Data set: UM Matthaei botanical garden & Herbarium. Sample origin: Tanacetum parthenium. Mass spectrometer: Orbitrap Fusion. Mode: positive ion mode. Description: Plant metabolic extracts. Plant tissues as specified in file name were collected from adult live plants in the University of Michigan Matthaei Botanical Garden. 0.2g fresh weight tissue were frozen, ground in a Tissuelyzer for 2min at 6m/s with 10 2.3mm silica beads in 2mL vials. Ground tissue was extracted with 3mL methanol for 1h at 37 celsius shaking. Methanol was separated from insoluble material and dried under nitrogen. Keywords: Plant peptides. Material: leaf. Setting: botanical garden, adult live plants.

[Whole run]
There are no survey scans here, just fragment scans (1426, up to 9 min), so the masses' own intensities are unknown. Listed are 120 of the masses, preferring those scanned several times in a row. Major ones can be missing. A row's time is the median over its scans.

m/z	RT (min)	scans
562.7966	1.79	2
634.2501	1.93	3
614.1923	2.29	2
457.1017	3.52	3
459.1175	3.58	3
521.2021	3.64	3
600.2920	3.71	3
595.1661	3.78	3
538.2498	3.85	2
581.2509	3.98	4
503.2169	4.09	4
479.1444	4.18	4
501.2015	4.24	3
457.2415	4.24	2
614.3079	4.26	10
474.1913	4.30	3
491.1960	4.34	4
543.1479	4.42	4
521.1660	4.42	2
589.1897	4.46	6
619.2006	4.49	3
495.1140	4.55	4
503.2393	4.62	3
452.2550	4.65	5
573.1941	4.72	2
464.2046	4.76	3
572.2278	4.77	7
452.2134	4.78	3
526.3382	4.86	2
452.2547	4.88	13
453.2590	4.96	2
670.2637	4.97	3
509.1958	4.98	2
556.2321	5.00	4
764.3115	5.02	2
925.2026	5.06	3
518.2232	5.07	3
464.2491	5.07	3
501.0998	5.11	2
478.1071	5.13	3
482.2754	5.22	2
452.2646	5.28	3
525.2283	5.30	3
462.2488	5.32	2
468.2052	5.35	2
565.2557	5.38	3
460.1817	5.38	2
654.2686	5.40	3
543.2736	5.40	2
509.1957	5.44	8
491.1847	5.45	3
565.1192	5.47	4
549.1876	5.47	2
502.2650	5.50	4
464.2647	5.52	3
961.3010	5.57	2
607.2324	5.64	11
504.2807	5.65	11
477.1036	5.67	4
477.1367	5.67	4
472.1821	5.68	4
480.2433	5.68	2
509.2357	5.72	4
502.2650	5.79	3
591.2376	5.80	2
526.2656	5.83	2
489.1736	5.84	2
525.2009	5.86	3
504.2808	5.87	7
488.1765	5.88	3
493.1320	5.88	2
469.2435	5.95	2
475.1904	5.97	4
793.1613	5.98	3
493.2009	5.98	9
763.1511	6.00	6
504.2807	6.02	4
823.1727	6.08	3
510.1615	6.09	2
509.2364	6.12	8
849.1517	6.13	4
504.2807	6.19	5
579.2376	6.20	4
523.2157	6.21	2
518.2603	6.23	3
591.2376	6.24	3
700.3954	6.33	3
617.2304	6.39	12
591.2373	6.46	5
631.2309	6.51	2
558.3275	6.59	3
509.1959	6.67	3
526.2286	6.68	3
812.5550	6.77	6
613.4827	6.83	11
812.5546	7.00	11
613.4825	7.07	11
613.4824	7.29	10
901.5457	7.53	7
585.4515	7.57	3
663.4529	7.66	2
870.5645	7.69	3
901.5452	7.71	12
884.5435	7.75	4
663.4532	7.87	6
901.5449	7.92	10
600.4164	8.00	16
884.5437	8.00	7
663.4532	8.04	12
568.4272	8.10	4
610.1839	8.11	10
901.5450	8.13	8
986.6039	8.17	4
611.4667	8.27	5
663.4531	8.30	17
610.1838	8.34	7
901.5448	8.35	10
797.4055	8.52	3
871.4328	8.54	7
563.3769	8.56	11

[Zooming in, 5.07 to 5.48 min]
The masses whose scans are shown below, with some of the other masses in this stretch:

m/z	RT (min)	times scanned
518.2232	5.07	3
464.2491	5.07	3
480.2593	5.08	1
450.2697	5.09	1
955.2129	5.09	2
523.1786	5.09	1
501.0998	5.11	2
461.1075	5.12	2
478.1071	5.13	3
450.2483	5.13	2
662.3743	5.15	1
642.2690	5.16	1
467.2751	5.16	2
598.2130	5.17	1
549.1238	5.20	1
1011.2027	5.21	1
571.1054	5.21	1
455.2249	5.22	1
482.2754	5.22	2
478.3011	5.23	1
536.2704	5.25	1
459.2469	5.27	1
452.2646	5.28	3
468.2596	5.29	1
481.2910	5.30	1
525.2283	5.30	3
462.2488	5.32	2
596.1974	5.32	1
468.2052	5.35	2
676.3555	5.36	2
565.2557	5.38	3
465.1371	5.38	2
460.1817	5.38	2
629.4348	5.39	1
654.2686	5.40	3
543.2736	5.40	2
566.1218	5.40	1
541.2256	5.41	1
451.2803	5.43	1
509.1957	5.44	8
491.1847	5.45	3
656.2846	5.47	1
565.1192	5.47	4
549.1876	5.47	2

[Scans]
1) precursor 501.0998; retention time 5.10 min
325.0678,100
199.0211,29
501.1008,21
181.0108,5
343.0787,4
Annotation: Ion C22H22NaO12+, likely [M+Na]+ of C22H22O12; structure open. (p = 0.97). Class: Flavonoids.
Fragment ions:
501.1008: C22H22NaO12+ (precursor)
343.0787: C16H16NaO7+
325.0678: C16H14NaO6+
199.0211: C6H8NaO6+
181.0108: C6H6NaO5+
Structure candidates for C22H22O12 [M+Na]+, most likely first:
Hesperetin 3'-O-glucuronide, COc1ccc(C2CC(=O)c3c(O)cc(O)cc3O2)cc1OC1OC(C(=O)O)C(O)C(O)C1O (13%)
Hesperetin 7-O-glucuronide, COc1ccc(C2CC(=O)c3c(O)cc(OC4OC(C(=O)O)C(O)C(O)C4O)cc3O2)cc1O (11%)
not listed (76%)

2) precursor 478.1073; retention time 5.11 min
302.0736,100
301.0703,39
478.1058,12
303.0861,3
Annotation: Tentative composition C22H21O12+. The selected precursor is its M+1 isotope peak.

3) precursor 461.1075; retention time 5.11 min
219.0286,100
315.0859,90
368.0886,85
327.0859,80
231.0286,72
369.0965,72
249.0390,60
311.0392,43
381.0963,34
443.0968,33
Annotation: Composition C22H21O11+; not identified further. (p = 1.00). Class: Flavonoids.
Fragment ions:
443.0968: C22H19O10+ (loss of H2O)
381.0963: C21H17O7+ (loss of CH4O4)
369.0965: C20H17O7+ (loss of C2H4O4)
368.0886: C20H16O7+•
327.0859: C18H15O6+
315.0859: C17H15O6+
311.0392: C13H11O9+
249.0390: C12H9O6+
231.0286: C12H7O5+
219.0286: C11H7O5+

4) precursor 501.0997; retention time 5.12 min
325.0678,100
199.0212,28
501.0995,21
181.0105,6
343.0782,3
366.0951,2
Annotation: Ion C22H22NaO12+, likely [M+Na]+ of C22H22O12; structure open. (p = 0.97). Class: Flavonoids.
Fragment ions:
501.0995: C22H22NaO12+ (precursor)
325.0678: C16H14NaO6+
199.0212: C6H8NaO6+
181.0105: C6H6NaO5+
Structure candidates for C22H22O12 [M+Na]+, most likely first:
Hesperetin 3'-O-glucuronide, COc1ccc(C2CC(=O)c3c(O)cc(O)cc3O2)cc1OC1OC(C(=O)O)C(O)C(O)C1O (13%)
Hesperetin 7-O-glucuronide, COc1ccc(C2CC(=O)c3c(O)cc(OC4OC(C(=O)O)C(O)C(O)C4O)cc3O2)cc1O (11%)
not listed (76%)

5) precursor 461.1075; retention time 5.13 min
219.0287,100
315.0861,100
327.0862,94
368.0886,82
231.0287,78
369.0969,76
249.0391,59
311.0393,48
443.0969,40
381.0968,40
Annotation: Composition C22H21O11+; not identified further. (p = 1.00). Class: Flavonoids.
Fragment ions:
443.0969: C22H19O10+ (loss of H2O)
381.0968: C21H17O7+ (loss of CH4O4)
369.0969: C20H17O7+ (loss of C2H4O4)
368.0886: C20H16O7+•
327.0862: C18H15O6+
315.0861: C17H15O6+
311.0393: C13H11O9+
249.0391: C12H9O6+
231.0287: C12H7O5+
219.0287: C11H7O5+

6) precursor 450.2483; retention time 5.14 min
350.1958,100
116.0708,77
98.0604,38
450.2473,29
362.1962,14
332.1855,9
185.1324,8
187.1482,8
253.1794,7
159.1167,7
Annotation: Ion C24H36NO7+, likely [M+H]+ of C24H35NO7; structure open. (p = 0.84).
Fragment ions:
450.2473: C24H36NO7+ (precursor)
362.1962: C20H28NO5+ (loss of C4H8O2)
350.1958: C19H28NO5+
332.1855: C19H26NO4+
253.1794: C15H25O3+
187.1482: C14H19+
185.1324: C14H17+
159.1167: C12H15+
116.0708: C5H10NO2+
98.0604: C5H8NO+

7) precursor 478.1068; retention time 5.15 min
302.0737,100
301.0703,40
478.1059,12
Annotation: Tentative composition C22H21O12+. The selected precursor is its M+1 isotope peak.

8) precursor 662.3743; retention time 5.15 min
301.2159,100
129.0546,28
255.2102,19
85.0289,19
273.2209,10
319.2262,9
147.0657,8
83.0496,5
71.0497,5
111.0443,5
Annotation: Ion C32H56NO13+, likely [M+NH4]+ of C32H52O13; structure open. (p = 0.98). Class: Prenol lipids.
Fragment ions:
319.2262: C20H31O3+
301.2159: C20H29O2+
273.2209: C19H29O+
255.2102: C19H27+
147.0657: C6H11O4+
129.0546: C6H9O3+
111.0443: C6H7O2+
85.0289: C4H5O2+
83.0496: C5H7O+
71.0497: C4H7O+

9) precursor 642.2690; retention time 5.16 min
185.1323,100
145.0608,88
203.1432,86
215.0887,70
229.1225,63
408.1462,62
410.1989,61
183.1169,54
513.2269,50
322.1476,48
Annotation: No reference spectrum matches. Formula: undetermined. Mass differences fit C5H7NO3 to 513.2269. Small ions: 145.0608 C5H9N2O3+.

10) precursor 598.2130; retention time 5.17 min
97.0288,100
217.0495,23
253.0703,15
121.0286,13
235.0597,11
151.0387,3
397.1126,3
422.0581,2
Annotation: Ion C27H36NO14+, likely [M+NH4]+ of C27H32O14; structure open. (p = 0.98). Class: Organooxygen compounds.
Fragment ions:
253.0703: C12H13O6+
235.0597: C12H11O5+
217.0495: C12H9O4+
121.0286: C7H5O2+
97.0288: C5H5O2+

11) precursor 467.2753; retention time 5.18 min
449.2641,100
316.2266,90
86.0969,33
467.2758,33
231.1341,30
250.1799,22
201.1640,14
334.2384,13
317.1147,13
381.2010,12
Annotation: Tentative composition C24H39N2O7+. (p = 0.86).
Fragment ions:
467.2758: C24H39N2O7+ (precursor)
449.2641: C24H37N2O6+ (loss of H2O)
381.2010: C19H29N2O6+ (loss of C5H10O)
334.2384: C20H32NO3+
316.2266: C20H30NO2+
250.1799: C15H24NO2+
231.1341: C10H19N2O4+
201.1640: C15H21+
86.0969: C5H12N+

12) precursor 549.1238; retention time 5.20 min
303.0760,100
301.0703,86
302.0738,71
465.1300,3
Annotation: Tentative composition C25H25O14+. (p = 0.61).
Fragment ions:
301.0703: C16H13O6+
Structure candidates for C25H24O14 [M+H]+, most likely first:
COc1c(OC2OC(COC(=O)CC(=O)O)C(O)C(O)C2O)cc2oc(-c3ccc(O)cc3)cc(=O)c2c1O (28%)
COc1c(OC2OC(COC(=O)CC(=O)O)C(O)C(O)C2O)cc2occ(-c3ccc(O)cc3)c(=O)c2c1O (5%)
not listed (67%)

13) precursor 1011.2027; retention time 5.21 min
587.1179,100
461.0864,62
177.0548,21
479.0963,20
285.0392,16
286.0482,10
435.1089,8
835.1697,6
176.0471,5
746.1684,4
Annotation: Tentative composition C44H44NaO26+. This ion alone may not settle the call. (p = 0.60).
Fragment ions:
835.1697: C38H36NaO20+
435.1089: C24H19O8+
286.0482: C15H10O6+•
285.0392: C15H9O6+
177.0548: C10H9O3+

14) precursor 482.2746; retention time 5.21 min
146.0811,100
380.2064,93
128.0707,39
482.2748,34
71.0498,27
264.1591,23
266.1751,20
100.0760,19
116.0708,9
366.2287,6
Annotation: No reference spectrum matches. Formula candidates: C25H40NO8+, score 0.82. Under C25H40NO8+: fragment formulas: 380.2064 C20H30NO6+, 366.2287 C20H32NO5+, 266.1751 C15H24NO3+, 264.1591 C15H22NO3+, 71.0498 C4H7O+.

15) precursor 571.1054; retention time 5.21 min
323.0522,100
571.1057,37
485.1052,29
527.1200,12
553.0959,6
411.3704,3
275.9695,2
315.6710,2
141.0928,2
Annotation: Tentatively COc1c(OC2OC(COC(=O)CC(=O)O)C(O)C(O)C2O)cc2oc(-c3ccc(O)cc3)cc(=O)c2c1O or a related isomer (C25H24O14, [M+Na]+). (p = 0.50).
Fragment ions:
571.1057: C25H24NaO14+ (precursor)
553.0959: C25H22NaO13+ (loss of H2O)
485.1052: C22H22NaO11+ (loss of C3H2O3)
323.0522: C16H12NaO6+

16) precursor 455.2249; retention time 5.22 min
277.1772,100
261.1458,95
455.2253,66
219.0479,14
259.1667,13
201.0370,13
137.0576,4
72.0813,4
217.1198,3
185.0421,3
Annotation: Tentative composition C21H36NaO9+. (p = 0.81).
Fragment ions:
455.2253: C21H36NaO9+ (precursor)
277.1772: C15H26NaO3+
261.1458: C14H22NaO3+
259.1667: C15H24NaO2+
219.0479: C6H12NaO7+
201.0370: C6H10NaO6+

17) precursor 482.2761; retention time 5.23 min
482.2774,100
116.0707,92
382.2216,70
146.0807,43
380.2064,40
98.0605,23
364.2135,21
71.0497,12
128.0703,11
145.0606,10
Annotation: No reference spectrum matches. Formula candidates: C25H40NO8+, score 0.43. Small ions: 146.0807 C6H12NO3+, 145.0606 C5H9N2O3+, 116.0707 C5H10NO2+, 98.0605 C5H8NO+, 71.0497 C4H7O+.

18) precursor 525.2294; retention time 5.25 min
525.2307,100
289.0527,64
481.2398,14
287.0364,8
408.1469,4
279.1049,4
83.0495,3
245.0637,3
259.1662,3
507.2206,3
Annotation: Ion C24H38NaO11+, likely [M+Na]+ of C24H38O11; structure open. (p = 0.93).
Fragment ions:
525.2307: C24H38NaO11+ (precursor)
507.2206: C24H36NaO10+ (loss of H2O)
481.2398: C23H38NaO9+ (loss of CO2)
289.0527: C9H14NaO9+
287.0364: C9H12NaO9+
279.1049: C9H20NaO8+
259.1662: C15H24NaO2+
245.0637: C8H14NaO7+
83.0495: C5H7O+

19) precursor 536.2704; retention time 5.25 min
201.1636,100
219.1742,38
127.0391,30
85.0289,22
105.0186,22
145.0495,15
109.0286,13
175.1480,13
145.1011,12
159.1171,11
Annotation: Ion C24H42NO12+, likely [M+NH4]+ of C24H38O12; structure open. (p = 0.92).
Fragment ions:
219.1742: C15H23O+
201.1636: C15H21+
175.1480: C13H19+
159.1171: C12H15+
145.1011: C11H13+
145.0495: C6H9O4+
127.0391: C6H7O3+
109.0286: C6H5O2+
105.0186: C3H5O4+
85.0289: C4H5O2+

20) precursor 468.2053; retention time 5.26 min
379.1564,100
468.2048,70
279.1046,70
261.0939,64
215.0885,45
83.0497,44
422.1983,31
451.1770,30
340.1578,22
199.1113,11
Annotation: Tentative composition C23H34NO7S+. A better scan would help confirm this. (p = 0.76).
Fragment ions:
468.2048: C23H34NO7S+ (precursor)
451.1770: C23H31O7S+ (loss of NH3)
422.1983: C22H32NO5S+ (loss of CH2O2)
379.1564: C20H27O5S+ (loss of C3H7NO2)
340.1578: C17H26NO4S+
279.1046: C15H19O3S+
261.0939: C15H17O2S+
215.0885: C14H15S+
199.1113: C14H15O+
83.0497: C5H7O+

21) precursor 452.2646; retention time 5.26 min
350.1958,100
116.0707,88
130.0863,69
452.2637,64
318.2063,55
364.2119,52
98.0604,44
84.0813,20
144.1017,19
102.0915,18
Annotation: Tentative composition C24H38NO7+. (p = 0.60).
Fragment ions:
452.2637: C24H38NO7+ (precursor)
364.2119: C20H30NO5+ (loss of C4H8O2)
350.1958: C19H28NO5+
318.2063: C19H28NO3+
144.1017: C7H14NO2+
130.0863: C6H12NO2+
116.0707: C5H10NO2+
102.0915: C5H12NO+
98.0604: C5H8NO+
84.0813: C5H10N+

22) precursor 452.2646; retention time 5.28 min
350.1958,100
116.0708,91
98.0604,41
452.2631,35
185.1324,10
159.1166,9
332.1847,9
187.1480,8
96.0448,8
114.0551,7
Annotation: Composition C24H38NO7+; not identified further. (p = 0.94).
Fragment ions:
452.2631: C24H38NO7+ (precursor)
350.1958: C19H28NO5+
332.1847: C19H26NO4+
187.1480: C14H19+
185.1324: C14H17+
159.1166: C12H15+
116.0708: C5H10NO2+
114.0551: C5H8NO2+
98.0604: C5H8NO+
96.0448: C5H6NO+

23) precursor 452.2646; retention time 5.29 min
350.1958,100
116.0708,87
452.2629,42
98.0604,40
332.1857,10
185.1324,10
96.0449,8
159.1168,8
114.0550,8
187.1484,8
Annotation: Composition C24H38NO7+; not identified further. (p = 0.94).
Fragment ions:
452.2629: C24H38NO7+ (precursor)
350.1958: C19H28NO5+
332.1857: C19H26NO4+
187.1484: C14H19+
185.1324: C14H17+
159.1168: C12H15+
116.0708: C5H10NO2+
114.0550: C5H8NO2+
98.0604: C5H8NO+
96.0449: C5H6NO+

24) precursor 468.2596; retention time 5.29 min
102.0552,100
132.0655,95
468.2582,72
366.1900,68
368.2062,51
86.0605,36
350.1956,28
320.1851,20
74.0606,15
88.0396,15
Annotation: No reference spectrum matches. Formula candidates: C24H38NO8+, score 0.77. Under C24H38NO8+: peaks explained: 368.2062 C19H30NO6+, 366.1900 C19H28NO6+, 350.1956 C19H28NO5+, 320.1851 C18H26NO4+.

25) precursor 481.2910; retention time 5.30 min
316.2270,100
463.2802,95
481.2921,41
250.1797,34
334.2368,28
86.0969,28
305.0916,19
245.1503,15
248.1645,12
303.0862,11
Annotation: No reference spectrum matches. Formula candidates: C25H41N2O7+, score 0.80. Under C25H41N2O7+: peaks explained: 463.2802 C25H39N2O6+, 334.2368 C20H32NO3+, 316.2270 C20H30NO2+, 250.1797 C15H24NO2+, 248.1645 C15H22NO2+, 245.1503 C11H21N2O4+, 86.0969 C5H12N+. Mass differences fit H2O to 463.2802.

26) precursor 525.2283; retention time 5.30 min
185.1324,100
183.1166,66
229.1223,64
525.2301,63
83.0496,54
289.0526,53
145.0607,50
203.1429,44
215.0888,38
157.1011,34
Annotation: Ion C24H38NaO11+, likely [M+Na]+ of C24H38O11; structure open. A better scan would help confirm this. (p = 0.77).
Fragment ions:
525.2301: C24H38NaO11+ (precursor)
289.0526: C9H14NaO9+
229.1223: C15H17O2+
215.0888: C8H16NaO5+
203.1429: C14H19O+
185.1324: C14H17+
183.1166: C14H15+
157.1011: C12H13+
83.0496: C5H7O+

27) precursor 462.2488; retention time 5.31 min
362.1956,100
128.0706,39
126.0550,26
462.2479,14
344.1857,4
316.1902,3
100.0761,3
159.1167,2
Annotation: Ion C25H36NO7+, likely [M+H]+ of C25H35NO7; structure open. (p = 0.94). Class: Prenol lipids.
Fragment ions:
462.2479: C25H36NO7+ (precursor)
362.1956: C20H28NO5+
128.0706: C6H10NO2+
126.0550: C6H8NO2+

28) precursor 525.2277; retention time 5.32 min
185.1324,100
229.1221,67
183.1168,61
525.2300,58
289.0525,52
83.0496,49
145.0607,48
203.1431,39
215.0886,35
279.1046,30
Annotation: Ion C24H38NaO11+, likely [M+Na]+ of C24H38O11; structure open. A better scan would help confirm this. (p = 0.81).
Fragment ions:
525.2300: C24H38NaO11+ (precursor)
289.0525: C9H14NaO9+
279.1046: C9H20NaO8+
229.1221: C15H17O2+
215.0886: C8H16NaO5+
203.1431: C14H19O+
185.1324: C14H17+
183.1168: C14H15+
83.0496: C5H7O+

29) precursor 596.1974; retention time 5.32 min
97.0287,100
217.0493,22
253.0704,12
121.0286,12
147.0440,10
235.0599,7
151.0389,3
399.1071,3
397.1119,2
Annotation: Ion C27H34NO14+, likely [M+NH4]+ of C27H30O14; structure open. (p = 0.90).
Fragment ions:
253.0704: C12H13O6+
235.0599: C12H11O5+
217.0493: C12H9O4+
147.0440: C9H7O2+
121.0286: C7H5O2+
97.0287: C5H5O2+
Structure candidates for C27H30O14 [M+NH4]+, most likely first:
O=C(O)C=Cc1ccc(OC2OC(CO)C(O)C(O)C2OC2OCC(O)(COC(=O)c3ccc(O)cc3)C2O)cc1 (in silico) (10%)
not listed (90%)

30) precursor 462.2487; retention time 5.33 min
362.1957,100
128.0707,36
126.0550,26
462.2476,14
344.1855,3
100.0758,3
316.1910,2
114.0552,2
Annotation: Ion C25H36NO7+, likely [M+H]+ of C25H35NO7; structure open. (p = 0.94). Class: Prenol lipids.
Fragment ions:
462.2476: C25H36NO7+ (precursor)
362.1957: C20H28NO5+
128.0707: C6H10NO2+
126.0550: C6H8NO2+

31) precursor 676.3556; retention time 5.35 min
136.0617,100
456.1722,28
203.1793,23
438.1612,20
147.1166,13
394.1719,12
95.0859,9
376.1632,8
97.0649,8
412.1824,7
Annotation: Tentative composition C32H54NO14+. A better scan would help confirm this.

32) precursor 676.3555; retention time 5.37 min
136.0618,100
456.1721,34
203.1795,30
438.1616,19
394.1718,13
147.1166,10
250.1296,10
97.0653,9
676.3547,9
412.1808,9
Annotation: Tentative composition C32H54NO14+. A better scan would help confirm this. (p = 0.71).
Fragment ions:
676.3547: C32H54NO14+ (precursor)
456.1721: C17H30NO13+
438.1616: C17H28NO12+
412.1808: C16H30NO11+
394.1718: C16H28NO10+
250.1296: C10H20NO6+
203.1795: C15H23+
147.1166: C11H15+
97.0653: C6H9O+

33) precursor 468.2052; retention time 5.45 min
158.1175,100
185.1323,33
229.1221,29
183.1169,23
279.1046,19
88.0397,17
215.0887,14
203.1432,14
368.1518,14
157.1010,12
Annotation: Tentative composition C23H34NO7S+. (p = 0.80).
Fragment ions:
368.1518: C18H26NO5S+
279.1046: C15H19O3S+
229.1221: C15H17O2+
215.0887: C14H15S+
203.1432: C14H19O+
185.1323: C14H17+
183.1169: C14H15+
158.1175: C8H16NO2+
157.1010: C12H13+
88.0397: C3H6NO2+

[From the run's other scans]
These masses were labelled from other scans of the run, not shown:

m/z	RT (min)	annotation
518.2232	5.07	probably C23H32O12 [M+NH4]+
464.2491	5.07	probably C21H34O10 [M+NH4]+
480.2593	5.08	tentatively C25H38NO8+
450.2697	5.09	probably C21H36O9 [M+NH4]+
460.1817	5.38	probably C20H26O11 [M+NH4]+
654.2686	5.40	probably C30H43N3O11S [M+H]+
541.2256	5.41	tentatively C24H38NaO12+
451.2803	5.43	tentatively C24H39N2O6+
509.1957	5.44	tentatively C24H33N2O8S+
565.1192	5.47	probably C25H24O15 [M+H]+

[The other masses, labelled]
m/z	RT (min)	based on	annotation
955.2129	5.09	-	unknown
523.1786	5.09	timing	probably [M+Na]+ of the molecule that gives 518.2232 (C23H32O12)
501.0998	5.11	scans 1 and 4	probably C22H22O12 [M+Na]+
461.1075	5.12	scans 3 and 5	C22H21O11+
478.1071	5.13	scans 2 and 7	perhaps an isotope peak of C22H21O12+
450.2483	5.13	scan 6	probably C24H35NO7 [M+H]+
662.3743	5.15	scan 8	probably C32H52O13 [M+NH4]+
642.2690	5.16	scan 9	unknown
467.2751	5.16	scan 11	tentatively C24H39N2O7+
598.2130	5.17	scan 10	probably C27H32O14 [M+NH4]+
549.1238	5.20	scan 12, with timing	probably [M+H]+ of the molecule that gives 571.1054 (C25H24O14)
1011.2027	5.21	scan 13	tentatively C44H44NaO26+
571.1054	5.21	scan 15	tentatively COc1c(OC2OC(COC(=O)CC(=O)O)C(O)C(O)C2O)cc2oc(-c3ccc(O)cc3)cc(=O)c2c1O or an isomer, C25H24O14 [M+Na]+
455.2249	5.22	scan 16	tentatively C21H36NaO9+
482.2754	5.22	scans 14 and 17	unknown
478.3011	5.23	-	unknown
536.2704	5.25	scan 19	probably C24H38O12 [M+NH4]+
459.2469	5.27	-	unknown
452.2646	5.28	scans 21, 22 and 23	tentatively C24H38NO7+
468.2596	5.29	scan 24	unknown
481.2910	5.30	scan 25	unknown
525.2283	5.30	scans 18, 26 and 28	probably C24H38O11 [M+Na]+
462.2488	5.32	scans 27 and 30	probably C25H35NO7 [M+H]+
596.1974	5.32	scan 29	probably C27H30O14 [M+NH4]+
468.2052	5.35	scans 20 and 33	tentatively C23H34NO7S+
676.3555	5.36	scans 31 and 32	tentatively C32H54NO14+
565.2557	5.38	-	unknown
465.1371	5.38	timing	probably [M+Na]+ of the molecule that gives 460.1817 (C20H26O11)
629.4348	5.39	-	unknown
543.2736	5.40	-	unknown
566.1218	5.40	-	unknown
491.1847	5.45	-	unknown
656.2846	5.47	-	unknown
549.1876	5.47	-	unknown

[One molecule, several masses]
- At 5.07 min, 2 masses probably come from one molecule, C23H32O12: 518.2232 [M+NH4]+ and 523.1786 [M+Na]+.
- At 5.21 min, 2 masses probably come from one molecule, tentatively COc1c(OC2OC(COC(=O)CC(=O)O)C(O)C(O)C2O)cc2oc(-c3ccc(O)cc3)cc(=O)c2c1O or an isomer (C25H24O14): 571.1054 [M+Na]+ and 549.1238 [M+H]+.
- At 5.38 min, 2 masses probably come from one molecule, C20H26O11: 460.1817 [M+NH4]+ and 465.1371 [M+Na]+.